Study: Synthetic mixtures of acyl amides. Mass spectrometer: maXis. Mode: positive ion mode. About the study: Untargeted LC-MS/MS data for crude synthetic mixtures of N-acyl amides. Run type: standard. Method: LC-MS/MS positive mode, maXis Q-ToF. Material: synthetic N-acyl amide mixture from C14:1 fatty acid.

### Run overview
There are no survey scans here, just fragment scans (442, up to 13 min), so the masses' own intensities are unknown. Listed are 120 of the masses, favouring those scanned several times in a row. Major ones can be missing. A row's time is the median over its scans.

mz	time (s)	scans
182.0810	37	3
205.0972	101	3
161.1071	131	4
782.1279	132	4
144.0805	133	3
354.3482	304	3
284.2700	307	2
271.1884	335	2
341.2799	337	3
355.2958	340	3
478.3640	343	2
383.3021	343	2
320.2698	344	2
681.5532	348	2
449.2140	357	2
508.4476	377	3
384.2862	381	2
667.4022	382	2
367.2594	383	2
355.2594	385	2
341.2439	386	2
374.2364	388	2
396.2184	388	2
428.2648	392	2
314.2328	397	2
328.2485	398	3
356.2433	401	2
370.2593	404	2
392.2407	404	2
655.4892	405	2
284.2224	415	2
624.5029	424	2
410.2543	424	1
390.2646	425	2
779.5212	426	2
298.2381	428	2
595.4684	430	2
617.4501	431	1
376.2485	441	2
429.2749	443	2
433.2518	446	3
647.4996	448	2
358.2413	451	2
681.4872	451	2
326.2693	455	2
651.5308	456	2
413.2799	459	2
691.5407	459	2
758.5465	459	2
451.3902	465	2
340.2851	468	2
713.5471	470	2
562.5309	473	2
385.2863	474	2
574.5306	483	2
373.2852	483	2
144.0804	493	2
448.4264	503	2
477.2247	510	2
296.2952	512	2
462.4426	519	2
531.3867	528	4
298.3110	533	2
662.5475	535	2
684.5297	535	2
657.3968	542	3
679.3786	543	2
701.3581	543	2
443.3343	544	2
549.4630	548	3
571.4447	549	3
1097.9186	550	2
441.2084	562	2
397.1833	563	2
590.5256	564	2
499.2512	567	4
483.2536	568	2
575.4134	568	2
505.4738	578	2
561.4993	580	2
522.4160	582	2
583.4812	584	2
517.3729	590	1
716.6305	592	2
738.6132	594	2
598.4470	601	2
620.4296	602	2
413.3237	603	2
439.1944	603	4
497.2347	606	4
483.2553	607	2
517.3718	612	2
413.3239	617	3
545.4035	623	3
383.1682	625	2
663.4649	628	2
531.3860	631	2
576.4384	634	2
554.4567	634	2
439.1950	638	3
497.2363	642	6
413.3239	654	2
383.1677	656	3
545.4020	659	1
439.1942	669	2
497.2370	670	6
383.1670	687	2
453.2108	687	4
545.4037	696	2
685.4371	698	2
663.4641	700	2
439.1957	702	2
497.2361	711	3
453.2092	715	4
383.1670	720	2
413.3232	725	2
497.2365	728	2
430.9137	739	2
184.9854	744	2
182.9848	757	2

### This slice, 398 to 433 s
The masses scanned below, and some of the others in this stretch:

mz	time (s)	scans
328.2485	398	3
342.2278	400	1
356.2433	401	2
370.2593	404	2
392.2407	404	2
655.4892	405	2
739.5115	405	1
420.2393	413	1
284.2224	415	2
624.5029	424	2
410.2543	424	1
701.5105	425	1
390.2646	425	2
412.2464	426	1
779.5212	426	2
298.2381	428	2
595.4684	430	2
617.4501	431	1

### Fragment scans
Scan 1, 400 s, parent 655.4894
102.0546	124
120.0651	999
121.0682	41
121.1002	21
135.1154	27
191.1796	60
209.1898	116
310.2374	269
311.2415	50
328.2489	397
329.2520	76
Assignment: Composition C36H67N2O8+; not identified further. Likely class: Carboxylic acids and derivatives.
Fragment ions:
  328.2489 C18H34NO4+
  310.2374 C18H32NO3+
  209.1898 C14H25O+
  191.1796 C14H23+
  120.0651 C4H10NO3+
  102.0546 C4H8NO2+

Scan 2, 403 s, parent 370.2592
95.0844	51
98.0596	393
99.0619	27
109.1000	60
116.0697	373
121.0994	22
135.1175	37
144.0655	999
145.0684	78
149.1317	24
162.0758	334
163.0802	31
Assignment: Composition C20H36NO5+; not identified further. Likely class: Carboxylic acids and derivatives.
Fragment ions:
  162.0758 C6H12NO4+
  144.0655 C6H10NO3+
  116.0697 C5H10NO2+
  109.1000 C8H13+
  98.0596 C5H8NO+
  95.0844 C7H11+

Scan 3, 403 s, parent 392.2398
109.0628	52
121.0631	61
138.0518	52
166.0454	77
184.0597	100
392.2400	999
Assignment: Best ion formula, uncertain: C20H35NNaO5+. This scan alone may not settle the call.
Fragment ions:
  392.2400 precursor
  184.0597 C8H10NO4+
  138.0518 C5H9NNaO2+
  109.0628 C5H10NaO+

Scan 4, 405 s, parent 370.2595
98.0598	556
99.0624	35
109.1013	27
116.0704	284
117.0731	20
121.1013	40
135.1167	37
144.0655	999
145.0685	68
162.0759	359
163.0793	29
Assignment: Composition C20H36NO5+; not identified further. Likely class: Carboxylic acids and derivatives.
Fragment ions:
  162.0759 C6H12NO4+
  144.0655 C6H10NO3+
  121.1013 C9H13+
  116.0704 C5H10NO2+
  98.0598 C5H8NO+

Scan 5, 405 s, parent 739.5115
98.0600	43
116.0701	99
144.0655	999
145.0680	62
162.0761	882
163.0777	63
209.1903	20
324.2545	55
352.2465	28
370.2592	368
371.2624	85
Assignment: Best ion formula, uncertain: C40H71N2O10+. This ion alone may not settle the call.
Fragment ions:
  370.2592 C20H36NO5+
  162.0761 C6H12NO4+
  144.0655 C6H10NO3+
  116.0701 C5H10NO2+
  98.0600 C5H8NO+

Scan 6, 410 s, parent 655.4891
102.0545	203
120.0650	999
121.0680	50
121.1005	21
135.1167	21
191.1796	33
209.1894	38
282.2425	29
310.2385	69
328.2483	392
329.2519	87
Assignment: Composition C36H67N2O8+; not identified further. Likely class: Carboxylic acids and derivatives.
Fragment ions:
  328.2483 C18H34NO4+
  120.0650 C4H10NO3+
  102.0545 C4H8NO2+

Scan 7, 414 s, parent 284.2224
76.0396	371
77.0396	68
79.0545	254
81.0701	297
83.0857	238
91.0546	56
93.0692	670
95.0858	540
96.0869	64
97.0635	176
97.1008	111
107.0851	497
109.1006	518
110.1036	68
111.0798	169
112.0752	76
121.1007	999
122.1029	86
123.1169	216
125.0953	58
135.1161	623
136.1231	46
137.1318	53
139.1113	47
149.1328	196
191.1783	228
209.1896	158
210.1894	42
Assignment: Composition C16H30NO3+; not identified further. Likely class: Carboxylic acids and derivatives.
Fragment ions:
  209.1896 C14H25O+
  191.1783 C14H23+
  149.1328 C11H17+
  139.1113 C9H15O+
  137.1318 C10H17+
  135.1161 C10H15+
  125.0953 C8H13O+
  123.1169 C9H15+
  121.1007 C9H13+
  112.0752 C6H10NO+
  111.0798 C7H11O+
  109.1006 C8H13+
  107.0851 C8H11+
  97.1008 C7H13+
  95.0858 C7H11+
  93.0692 C7H9+
  91.0546 C7H7+
  83.0857 C6H11+
  81.0701 C6H9+
  79.0545 C6H7+
  76.0396 C2H6NO2+

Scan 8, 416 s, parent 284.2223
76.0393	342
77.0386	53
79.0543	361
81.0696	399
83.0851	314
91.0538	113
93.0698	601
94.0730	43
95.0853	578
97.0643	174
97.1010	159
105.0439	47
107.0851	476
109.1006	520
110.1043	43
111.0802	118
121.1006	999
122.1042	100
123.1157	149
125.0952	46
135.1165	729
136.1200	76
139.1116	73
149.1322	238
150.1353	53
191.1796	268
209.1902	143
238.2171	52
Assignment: Composition C16H30NO3+; not identified further. Likely class: Carboxylic acids and derivatives.
Fragment ions:
  209.1902 C14H25O+
  191.1796 C14H23+
  149.1322 C11H17+
  139.1116 C9H15O+
  135.1165 C10H15+
  125.0952 C8H13O+
  123.1157 C9H15+
  121.1006 C9H13+
  111.0802 C7H11O+
  109.1006 C8H13+
  107.0851 C8H11+
  97.1010 C7H13+
  97.0643 C6H9O+
  95.0853 C7H11+
  93.0698 C7H9+
  91.0538 C7H7+
  83.0851 C6H11+
  81.0696 C6H9+
  79.0543 C6H7+
  77.0386 C6H5+
  76.0393 C2H6NO2+

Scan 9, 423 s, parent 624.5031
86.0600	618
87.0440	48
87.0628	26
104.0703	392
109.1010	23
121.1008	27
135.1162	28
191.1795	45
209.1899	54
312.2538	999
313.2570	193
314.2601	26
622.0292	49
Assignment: By mass alone: 104.0703 C4H10NO2+, 86.0600 C4H8NO+. No confident formula. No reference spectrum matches.

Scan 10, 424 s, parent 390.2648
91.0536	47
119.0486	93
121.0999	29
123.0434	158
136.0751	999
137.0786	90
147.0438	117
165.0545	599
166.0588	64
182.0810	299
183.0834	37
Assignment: Composition C23H36NO4+; not identified further. Likely class: Carboxylic acids and derivatives.
Fragment ions:
  182.0810 C9H12NO3+
  165.0545 C9H9O3+
  147.0438 C9H7O2+
  136.0751 C8H10NO+
  119.0486 C8H7O+
  91.0536 C7H7+

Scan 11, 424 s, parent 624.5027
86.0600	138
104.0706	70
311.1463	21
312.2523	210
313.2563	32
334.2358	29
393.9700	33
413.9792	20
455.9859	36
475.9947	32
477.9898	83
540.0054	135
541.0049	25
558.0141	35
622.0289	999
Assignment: By mass alone: 104.0706 C4H10NO2+, 86.0600 C4H8NO+. No confident formula. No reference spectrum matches.

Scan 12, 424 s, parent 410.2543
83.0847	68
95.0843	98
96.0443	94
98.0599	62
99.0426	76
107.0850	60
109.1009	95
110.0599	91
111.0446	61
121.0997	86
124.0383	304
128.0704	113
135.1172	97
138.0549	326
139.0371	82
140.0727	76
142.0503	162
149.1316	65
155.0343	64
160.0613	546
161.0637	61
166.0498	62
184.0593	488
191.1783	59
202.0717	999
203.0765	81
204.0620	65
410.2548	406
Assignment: Best ion formula, uncertain: C22H36NO6+.

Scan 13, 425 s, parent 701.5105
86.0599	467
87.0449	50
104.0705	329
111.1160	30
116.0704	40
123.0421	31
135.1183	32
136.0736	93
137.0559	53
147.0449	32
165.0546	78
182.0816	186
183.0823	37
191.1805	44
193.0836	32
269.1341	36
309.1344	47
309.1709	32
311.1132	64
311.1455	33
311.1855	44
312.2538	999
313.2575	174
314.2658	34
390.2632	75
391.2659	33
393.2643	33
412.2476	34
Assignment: Best ion formula, uncertain: C41H69N2O7+.
Fragment ions:
  390.2632 C23H36NO4+
  312.2538 C18H34NO3+
  311.1855 C17H27O5+
  311.1132 C15H19O7+
  182.0816 C9H12NO3+
  165.0546 C9H9O3+
  137.0559 C3H9N2O4+
  116.0704 C5H10NO2+
  104.0705 C4H10NO2+
  86.0599 C4H8NO+
Chance of each structure:
  CC(C)(CC(=O)O)CC(=O)OC1CCC2(C)C(CCC3(C)C2CC=C2C4CC(C)(C)CCC4(C(=O)NCCCC(=O)O)CCC23C)C1(C)C as [M+NH4]+ 15%
  CC1CC(C(O)C(C)(C)O)OC2C1C1(C)CCC34CC35CCC(OC3CN(C(=O)CC6CCNCC6)CCO3)C(C)(C)C5CCC4C1(C)C2O as [M+H]+ 4%
  CCOC(C1CC(C)C2C(O1)C(O)C1(C)C3CCC4C(C)(C)C(OC5CN(C(=O)CC6CNC6)CCO5)CCC45CC35CCC21C)C(C)(C)O as [M+H]+ 3%
  not listed 78%

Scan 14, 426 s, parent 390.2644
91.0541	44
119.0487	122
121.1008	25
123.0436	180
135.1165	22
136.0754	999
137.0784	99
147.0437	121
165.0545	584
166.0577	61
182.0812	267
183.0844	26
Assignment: Composition C23H36NO4+; not identified further. Likely class: Carboxylic acids and derivatives.
Fragment ions:
  182.0812 C9H12NO3+
  165.0545 C9H9O3+
  147.0437 C9H7O2+
  136.0754 C8H10NO+
  119.0487 C8H7O+
  91.0541 C7H7+

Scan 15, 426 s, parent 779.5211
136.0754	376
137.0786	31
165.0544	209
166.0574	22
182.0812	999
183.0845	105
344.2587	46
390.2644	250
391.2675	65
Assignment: Ion C46H71N2O8+, likely [2M+H]+ of C23H35NO4; structure open. This ion alone may not settle the call.
Fragment ions:
  390.2644 C23H36NO4+
  344.2587 C22H34NO2+
  182.0812 C9H12NO3+
  165.0544 C9H9O3+
  136.0754 C8H10NO+

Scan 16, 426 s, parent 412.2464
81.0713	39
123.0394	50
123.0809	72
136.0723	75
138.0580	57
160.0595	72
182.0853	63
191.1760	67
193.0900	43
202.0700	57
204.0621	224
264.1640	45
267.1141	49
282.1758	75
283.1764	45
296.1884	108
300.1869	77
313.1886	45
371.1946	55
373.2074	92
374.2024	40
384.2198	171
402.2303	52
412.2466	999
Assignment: Comes out with scan 15, and the two masses fit one molecule, C23H35NO4, as [2M+H]+ there and [M+Na]+ here. The ion is then C23H35NNaO4+.

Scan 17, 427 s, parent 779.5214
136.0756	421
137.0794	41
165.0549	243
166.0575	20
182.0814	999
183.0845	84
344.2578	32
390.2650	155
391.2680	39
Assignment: A weak lead: FA 14:1 amide of tyrosine, C23H35NO4, [2M+H]+. This ion alone may not settle the call.
Fragment ions:
  390.2650 C26H34N2O+•
  182.0814 C9H12NO3+
  165.0549 C9H9O3+
  136.0756 C8H10NO+

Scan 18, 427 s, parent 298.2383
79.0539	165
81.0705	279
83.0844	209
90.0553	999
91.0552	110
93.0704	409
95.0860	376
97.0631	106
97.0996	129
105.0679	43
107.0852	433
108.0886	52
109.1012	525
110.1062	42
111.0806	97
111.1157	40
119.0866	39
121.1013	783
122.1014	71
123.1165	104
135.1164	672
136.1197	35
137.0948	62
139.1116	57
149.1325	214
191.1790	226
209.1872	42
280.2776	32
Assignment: Best ion formula, uncertain: C17H32NO3+.
Fragment ions:
  191.1790 C14H23+
  149.1325 C11H17+
  139.1116 C9H15O+
  137.0948 C9H13O+
  135.1164 C10H15+
  123.1165 C9H15+
  121.1013 C9H13+
  111.0806 C7H11O+
  109.1012 C8H13+
  107.0852 C8H11+
  95.0860 C7H11+
  93.0704 C7H9+
  90.0553 C3H8NO2+
  83.0844 C6H11+
  81.0705 C6H9+
  79.0539 C6H7+

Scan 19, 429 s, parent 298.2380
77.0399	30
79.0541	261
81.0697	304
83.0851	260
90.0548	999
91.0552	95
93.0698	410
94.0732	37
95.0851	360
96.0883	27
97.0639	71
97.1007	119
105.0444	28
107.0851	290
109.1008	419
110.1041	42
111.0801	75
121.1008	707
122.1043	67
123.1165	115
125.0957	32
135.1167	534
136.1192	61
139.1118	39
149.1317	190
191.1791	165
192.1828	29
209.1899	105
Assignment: Best ion formula, uncertain: C17H32NO3+.
Fragment ions:
  209.1899 C14H25O+
  191.1791 C14H23+
  149.1317 C11H17+
  135.1167 C10H15+
  123.1165 C9H15+
  121.1008 C9H13+
  111.0801 C7H11O+
  109.1008 C8H13+
  107.0851 C8H11+
  97.1007 C7H13+
  97.0639 C6H9O+
  95.0851 C7H11+
  93.0698 C7H9+
  90.0548 C3H8NO2+
  83.0851 C6H11+
  81.0697 C6H9+
  79.0541 C6H7+

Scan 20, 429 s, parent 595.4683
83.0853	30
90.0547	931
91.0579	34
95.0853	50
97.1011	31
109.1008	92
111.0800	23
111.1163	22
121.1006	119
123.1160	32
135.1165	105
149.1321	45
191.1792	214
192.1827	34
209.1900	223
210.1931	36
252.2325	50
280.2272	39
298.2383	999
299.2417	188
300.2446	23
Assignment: Best ion formula, uncertain: C34H63N2O6+. Likely class: Carboxylic acids and derivatives.
Fragment ions:
  298.2383 C17H32NO3+
  252.2325 C16H30NO+
  209.1900 C14H25O+
  191.1792 C14H23+
  149.1321 C11H17+
  135.1165 C10H15+
  121.1006 C9H13+
  109.1008 C8H13+
  95.0853 C7H11+
  90.0547 C3H8NO2+

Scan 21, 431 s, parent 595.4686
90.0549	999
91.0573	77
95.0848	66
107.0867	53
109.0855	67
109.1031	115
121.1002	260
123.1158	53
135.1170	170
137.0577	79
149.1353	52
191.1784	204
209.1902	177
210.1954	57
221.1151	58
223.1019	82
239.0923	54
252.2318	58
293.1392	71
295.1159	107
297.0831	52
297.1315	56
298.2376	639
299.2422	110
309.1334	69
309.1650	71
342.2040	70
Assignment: Best ion formula, uncertain: C34H63N2O6+. Likely class: Carboxylic acids and derivatives.
Fragment ions:
  309.1334 C16H21O6+
  298.2376 C17H32NO3+
  297.1315 C15H21O6+
  295.1159 C15H19O6+
  252.2318 C16H30NO+
  209.1902 C14H25O+
  191.1784 C14H23+
  135.1170 C10H15+
  123.1158 C9H15+
  121.1002 C9H13+
  95.0848 C7H11+
  90.0549 C3H8NO2+

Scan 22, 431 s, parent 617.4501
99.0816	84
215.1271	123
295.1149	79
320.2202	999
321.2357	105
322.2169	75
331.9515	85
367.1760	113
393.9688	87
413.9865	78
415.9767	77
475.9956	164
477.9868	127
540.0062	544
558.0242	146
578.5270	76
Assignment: Composition C34H62N2NaO6+; not identified further. This ion alone may not settle the call.

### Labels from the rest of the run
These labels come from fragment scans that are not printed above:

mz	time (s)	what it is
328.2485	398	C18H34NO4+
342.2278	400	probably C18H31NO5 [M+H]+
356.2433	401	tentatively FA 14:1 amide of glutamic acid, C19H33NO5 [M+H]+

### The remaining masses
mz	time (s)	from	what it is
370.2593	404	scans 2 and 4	C20H36NO5+
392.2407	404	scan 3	tentatively C20H35NNaO5+
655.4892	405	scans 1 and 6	C36H67N2O8+
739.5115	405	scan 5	tentatively C40H71N2O10+
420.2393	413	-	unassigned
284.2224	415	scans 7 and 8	C16H30NO3+
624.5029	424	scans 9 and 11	unassigned
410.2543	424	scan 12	tentatively C22H36NO6+
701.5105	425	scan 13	tentatively C41H69N2O7+
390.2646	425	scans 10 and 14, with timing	probably [M+H]+ of the molecule that gives 779.5212 (tentatively FA 14:1 amide of tyrosine)
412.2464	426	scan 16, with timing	probably [M+Na]+ of the molecule that gives 779.5212 (tentatively FA 14:1 amide of tyrosine)
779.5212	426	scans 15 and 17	tentatively FA 14:1 amide of tyrosine, C23H35NO4 [2M+H]+
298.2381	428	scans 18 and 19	tentatively C17H32NO3+
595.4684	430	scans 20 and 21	tentatively C34H63N2O6+
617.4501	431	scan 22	probably C34H62N2NaO6+

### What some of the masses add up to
- At 426 s, 3 masses probably come from one molecule, tentatively FA 14:1 amide of tyrosine (C23H35NO4): 779.5212 [2M+H]+, 390.2646 [M+H]+ and 412.2464 [M+Na]+.